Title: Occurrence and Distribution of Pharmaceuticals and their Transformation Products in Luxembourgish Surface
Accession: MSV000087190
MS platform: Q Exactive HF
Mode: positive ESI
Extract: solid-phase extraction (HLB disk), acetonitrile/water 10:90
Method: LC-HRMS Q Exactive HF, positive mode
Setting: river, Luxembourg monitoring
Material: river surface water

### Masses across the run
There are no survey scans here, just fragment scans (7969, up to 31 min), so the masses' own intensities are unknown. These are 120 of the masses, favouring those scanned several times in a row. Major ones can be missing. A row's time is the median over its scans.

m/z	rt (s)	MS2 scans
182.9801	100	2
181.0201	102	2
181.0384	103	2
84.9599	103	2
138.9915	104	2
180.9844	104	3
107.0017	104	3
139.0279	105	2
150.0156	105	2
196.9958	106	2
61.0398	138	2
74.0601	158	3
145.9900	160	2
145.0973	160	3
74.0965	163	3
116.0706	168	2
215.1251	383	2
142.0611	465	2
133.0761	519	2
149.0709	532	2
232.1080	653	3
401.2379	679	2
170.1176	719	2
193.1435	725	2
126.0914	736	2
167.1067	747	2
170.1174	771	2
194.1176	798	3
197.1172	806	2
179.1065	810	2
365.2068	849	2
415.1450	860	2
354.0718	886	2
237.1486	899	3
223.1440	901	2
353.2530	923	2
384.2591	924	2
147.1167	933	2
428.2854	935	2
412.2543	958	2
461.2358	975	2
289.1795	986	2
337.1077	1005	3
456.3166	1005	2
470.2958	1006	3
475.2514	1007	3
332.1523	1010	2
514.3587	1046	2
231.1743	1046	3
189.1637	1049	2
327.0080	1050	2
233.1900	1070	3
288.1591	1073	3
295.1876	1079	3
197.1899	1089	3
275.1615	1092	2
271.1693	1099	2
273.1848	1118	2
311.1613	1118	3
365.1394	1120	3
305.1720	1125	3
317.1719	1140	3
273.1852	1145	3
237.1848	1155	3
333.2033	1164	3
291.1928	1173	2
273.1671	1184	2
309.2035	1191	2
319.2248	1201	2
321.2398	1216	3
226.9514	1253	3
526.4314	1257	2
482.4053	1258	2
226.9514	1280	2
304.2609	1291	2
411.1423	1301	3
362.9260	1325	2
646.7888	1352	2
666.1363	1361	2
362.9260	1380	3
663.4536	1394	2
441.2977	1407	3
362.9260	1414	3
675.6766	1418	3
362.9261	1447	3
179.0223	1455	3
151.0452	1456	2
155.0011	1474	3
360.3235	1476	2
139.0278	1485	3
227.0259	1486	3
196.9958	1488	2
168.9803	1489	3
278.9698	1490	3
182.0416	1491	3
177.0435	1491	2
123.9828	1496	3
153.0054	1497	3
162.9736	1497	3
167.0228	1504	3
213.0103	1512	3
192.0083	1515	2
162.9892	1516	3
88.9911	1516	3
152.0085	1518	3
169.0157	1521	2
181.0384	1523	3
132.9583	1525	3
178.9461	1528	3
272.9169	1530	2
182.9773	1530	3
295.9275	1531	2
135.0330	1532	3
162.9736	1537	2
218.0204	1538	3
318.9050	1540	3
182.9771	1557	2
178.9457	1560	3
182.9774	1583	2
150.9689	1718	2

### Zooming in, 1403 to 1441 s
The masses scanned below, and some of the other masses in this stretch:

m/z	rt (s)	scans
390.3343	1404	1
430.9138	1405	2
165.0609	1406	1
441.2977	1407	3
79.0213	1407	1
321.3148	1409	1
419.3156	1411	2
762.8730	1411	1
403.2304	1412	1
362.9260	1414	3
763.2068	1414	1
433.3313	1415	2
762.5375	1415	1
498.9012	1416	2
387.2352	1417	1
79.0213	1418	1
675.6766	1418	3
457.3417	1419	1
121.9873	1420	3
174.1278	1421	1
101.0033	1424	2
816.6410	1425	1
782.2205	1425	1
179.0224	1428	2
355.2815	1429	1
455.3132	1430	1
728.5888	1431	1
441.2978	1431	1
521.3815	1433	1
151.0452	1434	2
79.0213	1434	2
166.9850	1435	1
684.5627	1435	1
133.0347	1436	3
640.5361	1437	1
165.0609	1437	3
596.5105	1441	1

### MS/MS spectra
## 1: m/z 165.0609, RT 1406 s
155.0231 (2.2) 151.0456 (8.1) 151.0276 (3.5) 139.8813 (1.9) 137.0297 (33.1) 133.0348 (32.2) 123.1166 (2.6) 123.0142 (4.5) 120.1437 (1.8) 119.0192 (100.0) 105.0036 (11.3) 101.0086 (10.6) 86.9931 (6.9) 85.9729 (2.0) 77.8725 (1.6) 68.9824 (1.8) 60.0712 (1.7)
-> Probably not a sample metabolite as such: magnesium adduct ion, MgC4H13O5+.

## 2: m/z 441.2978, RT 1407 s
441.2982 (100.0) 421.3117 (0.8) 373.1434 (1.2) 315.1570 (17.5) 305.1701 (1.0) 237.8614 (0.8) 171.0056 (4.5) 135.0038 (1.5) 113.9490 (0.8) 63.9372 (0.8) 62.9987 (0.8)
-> Likely formula C26H42O4 ([M+Na]+, ion C26H42NaO4+). Likely class: Benzene and substituted derivatives. This scan alone may not settle the call.
Possible structures for C26H42O4 [M+Na]+ (probability): Diisononyl phthalate, CC(C)CCCCCCOC(=O)c1ccccc1C(=O)OCCCCCCC(C)C (48%); Bis(3,5,5-trimethylhexyl) phthalate, CC(CCOC(=O)c1ccccc1C(=O)OCCC(C)CC(C)(C)C)CC(C)(C)C (7%); something else (45%)
Annotated peaks: m/z 315.1570 C17H24NaO4+; m/z 441.2982 C26H42NaO4+ precursor

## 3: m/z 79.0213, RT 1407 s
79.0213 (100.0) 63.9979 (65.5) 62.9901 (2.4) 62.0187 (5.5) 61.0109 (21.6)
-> Dimethyl sulfoxide, C[S+](C)[O-]; C2H6OS, [M+H]+. No standard was run.
Possible structures for C2H6OS [M+H]+ (probability): Dimethyl sulfoxide, C[S+](C)[O-] (90%); something else (10%)
Annotated peaks: m/z 61.0109 C2H5S+ (H2O lost); m/z 79.0213 C2H7OS+ precursor

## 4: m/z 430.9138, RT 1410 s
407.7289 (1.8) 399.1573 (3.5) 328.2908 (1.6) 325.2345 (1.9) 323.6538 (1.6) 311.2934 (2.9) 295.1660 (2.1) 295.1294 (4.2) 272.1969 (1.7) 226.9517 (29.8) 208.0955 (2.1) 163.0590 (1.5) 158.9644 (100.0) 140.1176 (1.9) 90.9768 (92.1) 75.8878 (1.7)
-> Reads as salt cluster ion.

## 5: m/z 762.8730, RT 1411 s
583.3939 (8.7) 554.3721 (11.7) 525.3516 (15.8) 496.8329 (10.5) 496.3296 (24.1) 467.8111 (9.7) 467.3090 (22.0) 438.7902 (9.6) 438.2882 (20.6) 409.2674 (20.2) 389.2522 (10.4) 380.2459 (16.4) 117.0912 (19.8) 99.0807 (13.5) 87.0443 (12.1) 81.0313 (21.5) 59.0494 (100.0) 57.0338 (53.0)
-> Low-mass fragments fit 117.0912 C6H13O2+, 99.0807 C6H11O+, 87.0443 C4H7O2+, 59.0494 C3H7O+, 57.0338 C3H5O+.

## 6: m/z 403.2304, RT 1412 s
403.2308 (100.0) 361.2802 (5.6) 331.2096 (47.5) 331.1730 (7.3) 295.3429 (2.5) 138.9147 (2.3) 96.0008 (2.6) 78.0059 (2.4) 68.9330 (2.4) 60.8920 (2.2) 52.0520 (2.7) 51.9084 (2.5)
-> Best ion formula, uncertain: C18H36NaO8+. This scan alone may not settle the call.
Possible structures for C18H36O8 [M+Na]+ (probability): CCC(C)COCCOCCOCCOCCOCCOCCC(=O)O (29%); CCCCCOCCOCCOCCOCCOCCOCCC(=O)O (18%); something else (53%)
Annotated peaks: m/z 331.1730 C14H28NaO7+ (C4H8O lost); m/z 331.2096 C15H32NaO6+ (C3H4O2 lost); m/z 403.2308 C18H36NaO8+ precursor

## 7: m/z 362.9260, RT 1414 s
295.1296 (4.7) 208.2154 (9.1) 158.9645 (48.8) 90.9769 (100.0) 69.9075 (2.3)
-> Reads as salt cluster ion.

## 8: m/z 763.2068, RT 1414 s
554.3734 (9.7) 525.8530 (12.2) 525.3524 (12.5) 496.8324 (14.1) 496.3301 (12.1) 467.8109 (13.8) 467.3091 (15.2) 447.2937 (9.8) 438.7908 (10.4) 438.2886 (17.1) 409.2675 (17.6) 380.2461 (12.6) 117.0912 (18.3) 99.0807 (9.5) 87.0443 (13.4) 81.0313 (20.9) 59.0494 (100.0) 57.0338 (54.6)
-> Low-mass fragments fit 117.0912 C6H13O2+, 99.0807 C6H11O+, 87.0443 C4H7O2+, 59.0494 C3H7O+, 57.0338 C3H5O+.

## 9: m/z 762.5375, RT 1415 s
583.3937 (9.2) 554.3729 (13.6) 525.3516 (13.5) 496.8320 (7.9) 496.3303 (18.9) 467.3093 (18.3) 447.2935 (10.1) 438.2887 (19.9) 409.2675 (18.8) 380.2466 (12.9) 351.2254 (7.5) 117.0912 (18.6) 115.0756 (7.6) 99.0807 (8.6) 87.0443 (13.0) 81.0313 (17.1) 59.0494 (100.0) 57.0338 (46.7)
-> Low-mass fragments fit 117.0912 C6H13O2+, 115.0756 C6H11O2+, 99.0807 C6H11O+, 87.0443 C4H7O2+, 59.0494 C3H7O+, 57.0338 C3H5O+.

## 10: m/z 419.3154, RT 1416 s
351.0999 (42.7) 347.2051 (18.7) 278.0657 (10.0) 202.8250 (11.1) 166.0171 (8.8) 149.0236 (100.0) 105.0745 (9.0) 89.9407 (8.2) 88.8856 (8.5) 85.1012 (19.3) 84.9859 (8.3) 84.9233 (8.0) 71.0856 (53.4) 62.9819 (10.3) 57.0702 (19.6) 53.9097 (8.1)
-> Comes out with scan 2, and the two masses fit one molecule, C26H42O4, as [M+Na]+ there and [M+H]+ here. So this ion is probably C26H43O4+.
Possible structures for C26H42O4 [M+H]+ (probability): Diisononyl phthalate, CC(C)CCCCCCOC(=O)c1ccccc1C(=O)OCCCCCCC(C)C (14%); Octyl decyl phthalate, CCCCCCCCCCOC(=O)c1ccccc1C(=O)OCCCCCCCC (4%); Maxacalcitol, C=C1C(=CC=C2CCCC3(C)C2CCC3C(C)OCCC(C)(C)O)CC(O)CC1O (3%); bis(2-ethylheptyl) benzene-1,2-dicarboxylate, CCCCCC(CC)COC(=O)c1ccccc1C(=O)OCC(CC)CCCCC (3%); something else (76%)
Annotated peaks: m/z 57.0702 C4H9+; m/z 71.0856 C5H11+; m/z 85.1012 C6H13+; m/z 149.0236 C8H5O3+

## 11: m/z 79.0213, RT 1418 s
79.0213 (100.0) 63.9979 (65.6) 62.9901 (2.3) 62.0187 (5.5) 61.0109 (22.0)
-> Dimethyl sulfoxide, C[S+](C)[O-]; C2H6OS, [M+H]+. No standard was run.
Possible structures for C2H6OS [M+H]+ (probability): Dimethyl sulfoxide, C[S+](C)[O-] (90%); something else (10%)
Annotated peaks: m/z 61.0109 C2H5S+ (H2O lost); m/z 79.0213 C2H7OS+ precursor

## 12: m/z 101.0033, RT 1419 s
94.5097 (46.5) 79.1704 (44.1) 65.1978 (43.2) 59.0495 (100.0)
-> Ion formula C2H6NaOS+; adduct and structure open. Another ion of the same compound would help confirm this.

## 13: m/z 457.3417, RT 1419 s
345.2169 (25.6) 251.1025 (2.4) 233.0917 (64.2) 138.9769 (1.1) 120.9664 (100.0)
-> [M+Na]+ of C24H51O4P, probably Tris(2-ethylhexyl)phosphate, CCCCC(CC)COP(=O)(OCC(CC)CCCC)OCC(CC)CCCC.

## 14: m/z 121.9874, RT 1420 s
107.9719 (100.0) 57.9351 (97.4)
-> Reads as inorganic or metal-containing ion.

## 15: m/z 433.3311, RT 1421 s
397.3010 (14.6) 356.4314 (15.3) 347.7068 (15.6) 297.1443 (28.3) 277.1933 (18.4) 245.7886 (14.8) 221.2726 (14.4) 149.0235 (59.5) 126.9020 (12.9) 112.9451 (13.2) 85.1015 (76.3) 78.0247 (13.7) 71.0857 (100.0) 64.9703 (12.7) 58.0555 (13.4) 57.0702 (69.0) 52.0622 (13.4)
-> Likely formula C27H44O4 ([M+H]+, ion C27H45O4+). This scan alone may not settle the call.
Possible structures for C27H44O4 [M+H]+ (probability): CC(C)CCCCCCCOC(=O)c1ccccc1C(=O)OCCCCCCC(C)C (12%); 2-O-decyl 1-O-nonyl benzene-1,2-dicarboxylate, CCCCCCCCCCOC(=O)c1ccccc1C(=O)OCCCCCCCCC (8%); something else (80%)
Annotated peaks: m/z 57.0702 C4H9+; m/z 71.0857 C5H11+; m/z 85.1015 C6H13+; m/z 149.0235 C8H5O3+

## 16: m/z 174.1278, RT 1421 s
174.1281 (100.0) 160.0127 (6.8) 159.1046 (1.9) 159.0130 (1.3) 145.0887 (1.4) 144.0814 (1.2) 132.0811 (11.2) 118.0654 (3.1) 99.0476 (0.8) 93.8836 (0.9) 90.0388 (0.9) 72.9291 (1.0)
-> Tentatively 2,2,4-Trimethyl-1,2-dihydroquinoline, CC1=CC(C)(C)Nc2ccccc21 (C12H15N, [M+H]+).
Possible structures for C12H15N [M+H]+ (probability): 2,2,4-Trimethyl-1,2-dihydroquinoline, CC1=CC(C)(C)Nc2ccccc21 (67%); something else (33%)
Annotated peaks: m/z 118.0654 C8H8N+ (C4H8 lost); m/z 132.0811 C9H10N+ (C3H6 lost); m/z 144.0814 C10H10N+ (C2H6 lost); m/z 145.0887 C10H11N+•; m/z 159.1046 C11H13N+•; m/z 174.1281 C12H16N+ precursor

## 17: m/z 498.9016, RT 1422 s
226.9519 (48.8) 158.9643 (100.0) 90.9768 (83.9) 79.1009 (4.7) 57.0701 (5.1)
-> Reads as salt cluster ion.

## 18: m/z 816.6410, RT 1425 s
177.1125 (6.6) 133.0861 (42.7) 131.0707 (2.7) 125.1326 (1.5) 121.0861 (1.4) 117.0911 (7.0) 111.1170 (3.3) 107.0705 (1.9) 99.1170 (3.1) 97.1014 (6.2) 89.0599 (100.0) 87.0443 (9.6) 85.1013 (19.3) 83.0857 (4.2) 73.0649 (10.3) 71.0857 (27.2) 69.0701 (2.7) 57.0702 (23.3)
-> Likely formula C42H86O13 ([M+NH4]+, ion C42H90NO13+).
Annotated peaks: m/z 57.0702 C4H9+; m/z 71.0857 C5H11+; m/z 73.0649 C4H9O+; m/z 83.0857 C6H11+; m/z 85.1013 C6H13+; m/z 87.0443 C4H7O2+; m/z 89.0599 C4H9O2+; m/z 97.1014 C7H13+; m/z 117.0911 C6H13O2+; m/z 133.0861 C6H13O3+; m/z 177.1125 C8H17O4+

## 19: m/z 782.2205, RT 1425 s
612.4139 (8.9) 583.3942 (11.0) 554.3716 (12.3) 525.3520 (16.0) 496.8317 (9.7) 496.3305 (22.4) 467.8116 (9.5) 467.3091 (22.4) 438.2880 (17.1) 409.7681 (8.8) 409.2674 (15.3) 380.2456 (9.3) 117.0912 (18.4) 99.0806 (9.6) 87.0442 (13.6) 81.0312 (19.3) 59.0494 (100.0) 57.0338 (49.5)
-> Low-mass fragments fit 117.0912 C6H13O2+, 99.0806 C6H11O+, 87.0442 C4H7O2+, 59.0494 C3H7O+, 57.0338 C3H5O+.

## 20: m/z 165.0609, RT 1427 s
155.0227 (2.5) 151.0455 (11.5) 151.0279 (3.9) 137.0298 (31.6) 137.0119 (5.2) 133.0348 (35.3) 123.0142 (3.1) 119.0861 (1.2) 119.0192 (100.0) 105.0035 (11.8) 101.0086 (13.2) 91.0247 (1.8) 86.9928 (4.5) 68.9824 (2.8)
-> Probably not a sample metabolite as such: magnesium adduct ion, MgC4H13O5+.

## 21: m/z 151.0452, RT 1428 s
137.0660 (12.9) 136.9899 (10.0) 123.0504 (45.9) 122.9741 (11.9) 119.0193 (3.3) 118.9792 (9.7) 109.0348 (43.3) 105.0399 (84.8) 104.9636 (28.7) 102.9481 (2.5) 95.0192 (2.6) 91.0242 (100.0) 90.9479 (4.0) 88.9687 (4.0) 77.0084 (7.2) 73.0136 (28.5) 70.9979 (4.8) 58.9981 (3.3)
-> Precursor loses CO to 123.0504, C2H2O to 109.0348, CH2O2 to 105.0399, C2H4O2 to 91.0242.

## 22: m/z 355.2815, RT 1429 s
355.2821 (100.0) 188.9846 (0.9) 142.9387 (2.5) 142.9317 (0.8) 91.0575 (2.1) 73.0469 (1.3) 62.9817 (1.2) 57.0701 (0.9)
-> Ion formula C19H40NaO4+; adduct and structure open. May be an in-source fragment.

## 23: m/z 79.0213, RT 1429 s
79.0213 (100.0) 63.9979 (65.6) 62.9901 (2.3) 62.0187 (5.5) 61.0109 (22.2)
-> Dimethyl sulfoxide, C[S+](C)[O-]; C2H6OS, [M+H]+. No standard was run.
Possible structures for C2H6OS [M+H]+ (probability): Dimethyl sulfoxide, C[S+](C)[O-] (90%); something else (10%)
Annotated peaks: m/z 61.0109 C2H5S+ (H2O lost); m/z 79.0213 C2H7OS+ precursor

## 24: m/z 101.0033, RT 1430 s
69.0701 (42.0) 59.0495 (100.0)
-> Ion formula C2H6NaOS+; adduct and structure open. Another ion of the same compound would help confirm this.

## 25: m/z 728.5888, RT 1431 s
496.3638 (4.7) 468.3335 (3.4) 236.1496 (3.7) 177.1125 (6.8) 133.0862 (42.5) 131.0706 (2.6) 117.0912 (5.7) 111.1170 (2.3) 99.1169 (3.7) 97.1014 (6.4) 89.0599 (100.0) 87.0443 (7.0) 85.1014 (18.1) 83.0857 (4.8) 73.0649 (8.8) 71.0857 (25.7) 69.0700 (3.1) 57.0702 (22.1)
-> Tentatively CCCCCCCCCCCCCCCCCCOCCOCCOCCOCCOCCOCCOCCOCCOCCOCCO or a related isomer (C38H78O11, [M+NH4]+).
Possible structures for C38H78O11 [M+NH4]+ (probability): CCCCCCCCCCCCCCCCCCOCCOCCOCCOCCOCCOCCOCCOCCOCCOCCO (40%); something else (60%)
Annotated peaks: m/z 57.0702 C4H9+; m/z 71.0857 C5H11+; m/z 73.0649 C4H9O+; m/z 83.0857 C6H11+; m/z 85.1014 C6H13+; m/z 87.0443 C4H7O2+; m/z 97.1014 C7H13+; m/z 117.0912 C6H13O2+

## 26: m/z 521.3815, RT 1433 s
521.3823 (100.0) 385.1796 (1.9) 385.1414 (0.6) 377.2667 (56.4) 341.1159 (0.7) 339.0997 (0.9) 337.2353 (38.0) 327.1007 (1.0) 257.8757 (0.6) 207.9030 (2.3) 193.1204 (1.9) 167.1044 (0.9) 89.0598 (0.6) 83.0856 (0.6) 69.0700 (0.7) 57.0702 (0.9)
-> Likely formula C29H54O6 ([M+Na]+, ion C29H54NaO6+).
Annotated peaks: m/z 337.2353 C18H34NaO4+; m/z 377.2667 C21H38NaO4+; m/z 521.3823 C29H54NaO6+ precursor

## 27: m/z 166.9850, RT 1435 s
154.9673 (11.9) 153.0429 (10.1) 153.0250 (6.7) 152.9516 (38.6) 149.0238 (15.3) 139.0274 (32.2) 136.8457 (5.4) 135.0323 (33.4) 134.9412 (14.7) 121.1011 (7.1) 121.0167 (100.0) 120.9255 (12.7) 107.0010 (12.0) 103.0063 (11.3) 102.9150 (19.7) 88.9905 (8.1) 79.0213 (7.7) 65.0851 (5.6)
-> Reads as inorganic or metal-containing ion. This scan alone may not settle the call.

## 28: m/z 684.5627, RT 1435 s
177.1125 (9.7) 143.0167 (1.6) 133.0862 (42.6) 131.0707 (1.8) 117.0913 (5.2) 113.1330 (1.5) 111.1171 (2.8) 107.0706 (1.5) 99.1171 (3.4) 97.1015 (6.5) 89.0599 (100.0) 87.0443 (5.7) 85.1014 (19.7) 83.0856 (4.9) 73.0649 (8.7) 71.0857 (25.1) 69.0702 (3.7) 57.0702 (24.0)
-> Tentatively CCCCCCCCCCCCCCCCCCOCCOCCOCCOCCOCCOCCOCCOCCOCCO or a related isomer (C36H74O10, [M+NH4]+).
Possible structures for C36H74O10 [M+NH4]+ (probability): CCCCCCCCCCCCCCCCCCOCCOCCOCCOCCOCCOCCOCCOCCOCCO (39%); something else (61%)
Annotated peaks: m/z 57.0702 C4H9+; m/z 71.0857 C5H11+; m/z 73.0649 C4H9O+; m/z 83.0856 C6H11+; m/z 85.1014 C6H13+; m/z 87.0443 C4H7O2+; m/z 97.1015 C7H13+; m/z 117.0913 C6H13O2+

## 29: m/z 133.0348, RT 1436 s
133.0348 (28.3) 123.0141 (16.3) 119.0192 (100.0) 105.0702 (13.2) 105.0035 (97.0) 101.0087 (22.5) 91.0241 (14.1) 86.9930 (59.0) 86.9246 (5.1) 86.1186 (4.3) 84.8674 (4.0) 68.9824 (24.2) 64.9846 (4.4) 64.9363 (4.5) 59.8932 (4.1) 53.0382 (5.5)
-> Probably not a sample metabolite as such: magnesium adduct ion, MgC3H9O4+.

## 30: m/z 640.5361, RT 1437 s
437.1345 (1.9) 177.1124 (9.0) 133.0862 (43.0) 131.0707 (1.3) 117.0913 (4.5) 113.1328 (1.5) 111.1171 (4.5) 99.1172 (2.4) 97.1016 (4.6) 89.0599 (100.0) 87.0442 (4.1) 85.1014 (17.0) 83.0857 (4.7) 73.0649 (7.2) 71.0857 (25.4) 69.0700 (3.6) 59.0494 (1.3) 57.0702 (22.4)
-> Tentatively CCCCCCCCCCCCCCCCCCOCCOCCOCCOCCOCCOCCOCCOCCO or a related isomer (C34H70O9, [M+NH4]+).
Possible structures for C34H70O9 [M+NH4]+ (probability): CCCCCCCCCCCCCCCCCCOCCOCCOCCOCCOCCOCCOCCOCCO (37%); something else (63%)
Annotated peaks: m/z 57.0702 C4H9+; m/z 71.0857 C5H11+; m/z 73.0649 C4H9O+; m/z 83.0857 C6H11+; m/z 85.1014 C6H13+; m/z 87.0442 C4H7O2+; m/z 97.1016 C7H13+; m/z 111.1171 C8H15+; m/z 117.0913 C6H13O2+

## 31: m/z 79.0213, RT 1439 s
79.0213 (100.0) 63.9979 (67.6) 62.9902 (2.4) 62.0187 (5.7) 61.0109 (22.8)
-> Dimethyl sulfoxide, C[S+](C)[O-]; C2H6OS, [M+H]+. No standard was run.
Possible structures for C2H6OS [M+H]+ (probability): Dimethyl sulfoxide, C[S+](C)[O-] (90%); something else (10%)
Annotated peaks: m/z 61.0109 C2H5S+ (H2O lost); m/z 79.0213 C2H7OS+ precursor

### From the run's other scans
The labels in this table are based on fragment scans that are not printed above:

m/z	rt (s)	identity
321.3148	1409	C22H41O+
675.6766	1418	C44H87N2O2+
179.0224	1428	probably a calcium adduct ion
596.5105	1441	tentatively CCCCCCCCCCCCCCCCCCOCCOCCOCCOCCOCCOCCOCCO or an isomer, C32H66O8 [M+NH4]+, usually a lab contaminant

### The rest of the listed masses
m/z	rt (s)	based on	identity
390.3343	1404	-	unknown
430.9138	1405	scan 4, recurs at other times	probably a salt cluster ion (perhaps background, or a peak's tail)
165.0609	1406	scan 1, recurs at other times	probably a magnesium adduct ion (perhaps background, or a peak's tail)
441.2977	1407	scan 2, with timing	probably [M+Na]+ of the molecule that gives 419.3156 (C26H42O4)
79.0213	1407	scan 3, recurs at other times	Dimethyl sulfoxide, C2H6OS [M+H]+, usually a lab contaminant (perhaps background, or a peak's tail)
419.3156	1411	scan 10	probably C26H42O4 [M+H]+
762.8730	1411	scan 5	unknown
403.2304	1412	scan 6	tentatively C18H36NaO8+
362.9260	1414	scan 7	probably a salt cluster ion
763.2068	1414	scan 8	unknown
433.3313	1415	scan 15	probably C27H44O4 [M+H]+
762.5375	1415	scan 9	unknown
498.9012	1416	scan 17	probably a salt cluster ion
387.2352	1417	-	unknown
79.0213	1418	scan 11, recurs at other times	Dimethyl sulfoxide, C2H6OS [M+H]+, usually a lab contaminant (perhaps background, or a peak's tail)
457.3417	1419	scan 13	likely Tris(2-ethylhexyl)phosphate, C24H51O4P [M+Na]+, usually a lab contaminant
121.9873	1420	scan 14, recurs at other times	probably an inorganic or metal-containing ion (perhaps background, or a peak's tail)
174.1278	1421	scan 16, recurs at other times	tentatively 2,2,4-Trimethyl-1,2-dihydroquinoline, C12H15N [M+H]+, usually a lab contaminant (perhaps background, or a peak's tail)
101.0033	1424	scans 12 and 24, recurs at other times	probably C2H6NaOS+ (perhaps background, or a peak's tail)
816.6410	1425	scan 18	probably C42H86O13 [M+NH4]+
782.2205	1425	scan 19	unknown
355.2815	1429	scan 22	probably C19H40NaO4+
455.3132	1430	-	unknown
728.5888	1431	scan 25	tentatively CCCCCCCCCCCCCCCCCCOCCOCCOCCOCCOCCOCCOCCOCCOCCOCCO or an isomer, C38H78O11 [M+NH4]+, usually a lab contaminant
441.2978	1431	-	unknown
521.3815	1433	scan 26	probably C29H54O6 [M+Na]+
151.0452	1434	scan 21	unknown
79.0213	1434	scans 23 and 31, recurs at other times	Dimethyl sulfoxide, C2H6OS [M+H]+, usually a lab contaminant (perhaps background, or a peak's tail)
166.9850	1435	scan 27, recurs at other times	probably an inorganic or metal-containing ion (perhaps background, or a peak's tail)
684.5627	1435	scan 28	tentatively CCCCCCCCCCCCCCCCCCOCCOCCOCCOCCOCCOCCOCCOCCOCCO or an isomer, C36H74O10 [M+NH4]+, usually a lab contaminant
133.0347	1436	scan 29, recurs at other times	probably a magnesium adduct ion (perhaps background, or a peak's tail)
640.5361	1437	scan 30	tentatively CCCCCCCCCCCCCCCCCCOCCOCCOCCOCCOCCOCCOCCOCCO or an isomer, C34H70O9 [M+NH4]+, usually a lab contaminant
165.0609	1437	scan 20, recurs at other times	probably a magnesium adduct ion (perhaps background, or a peak's tail)

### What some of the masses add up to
- At 1411 s, 2 masses probably come from one molecule, C26H42O4: 419.3156 [M+H]+ and 441.2977 [M+Na]+.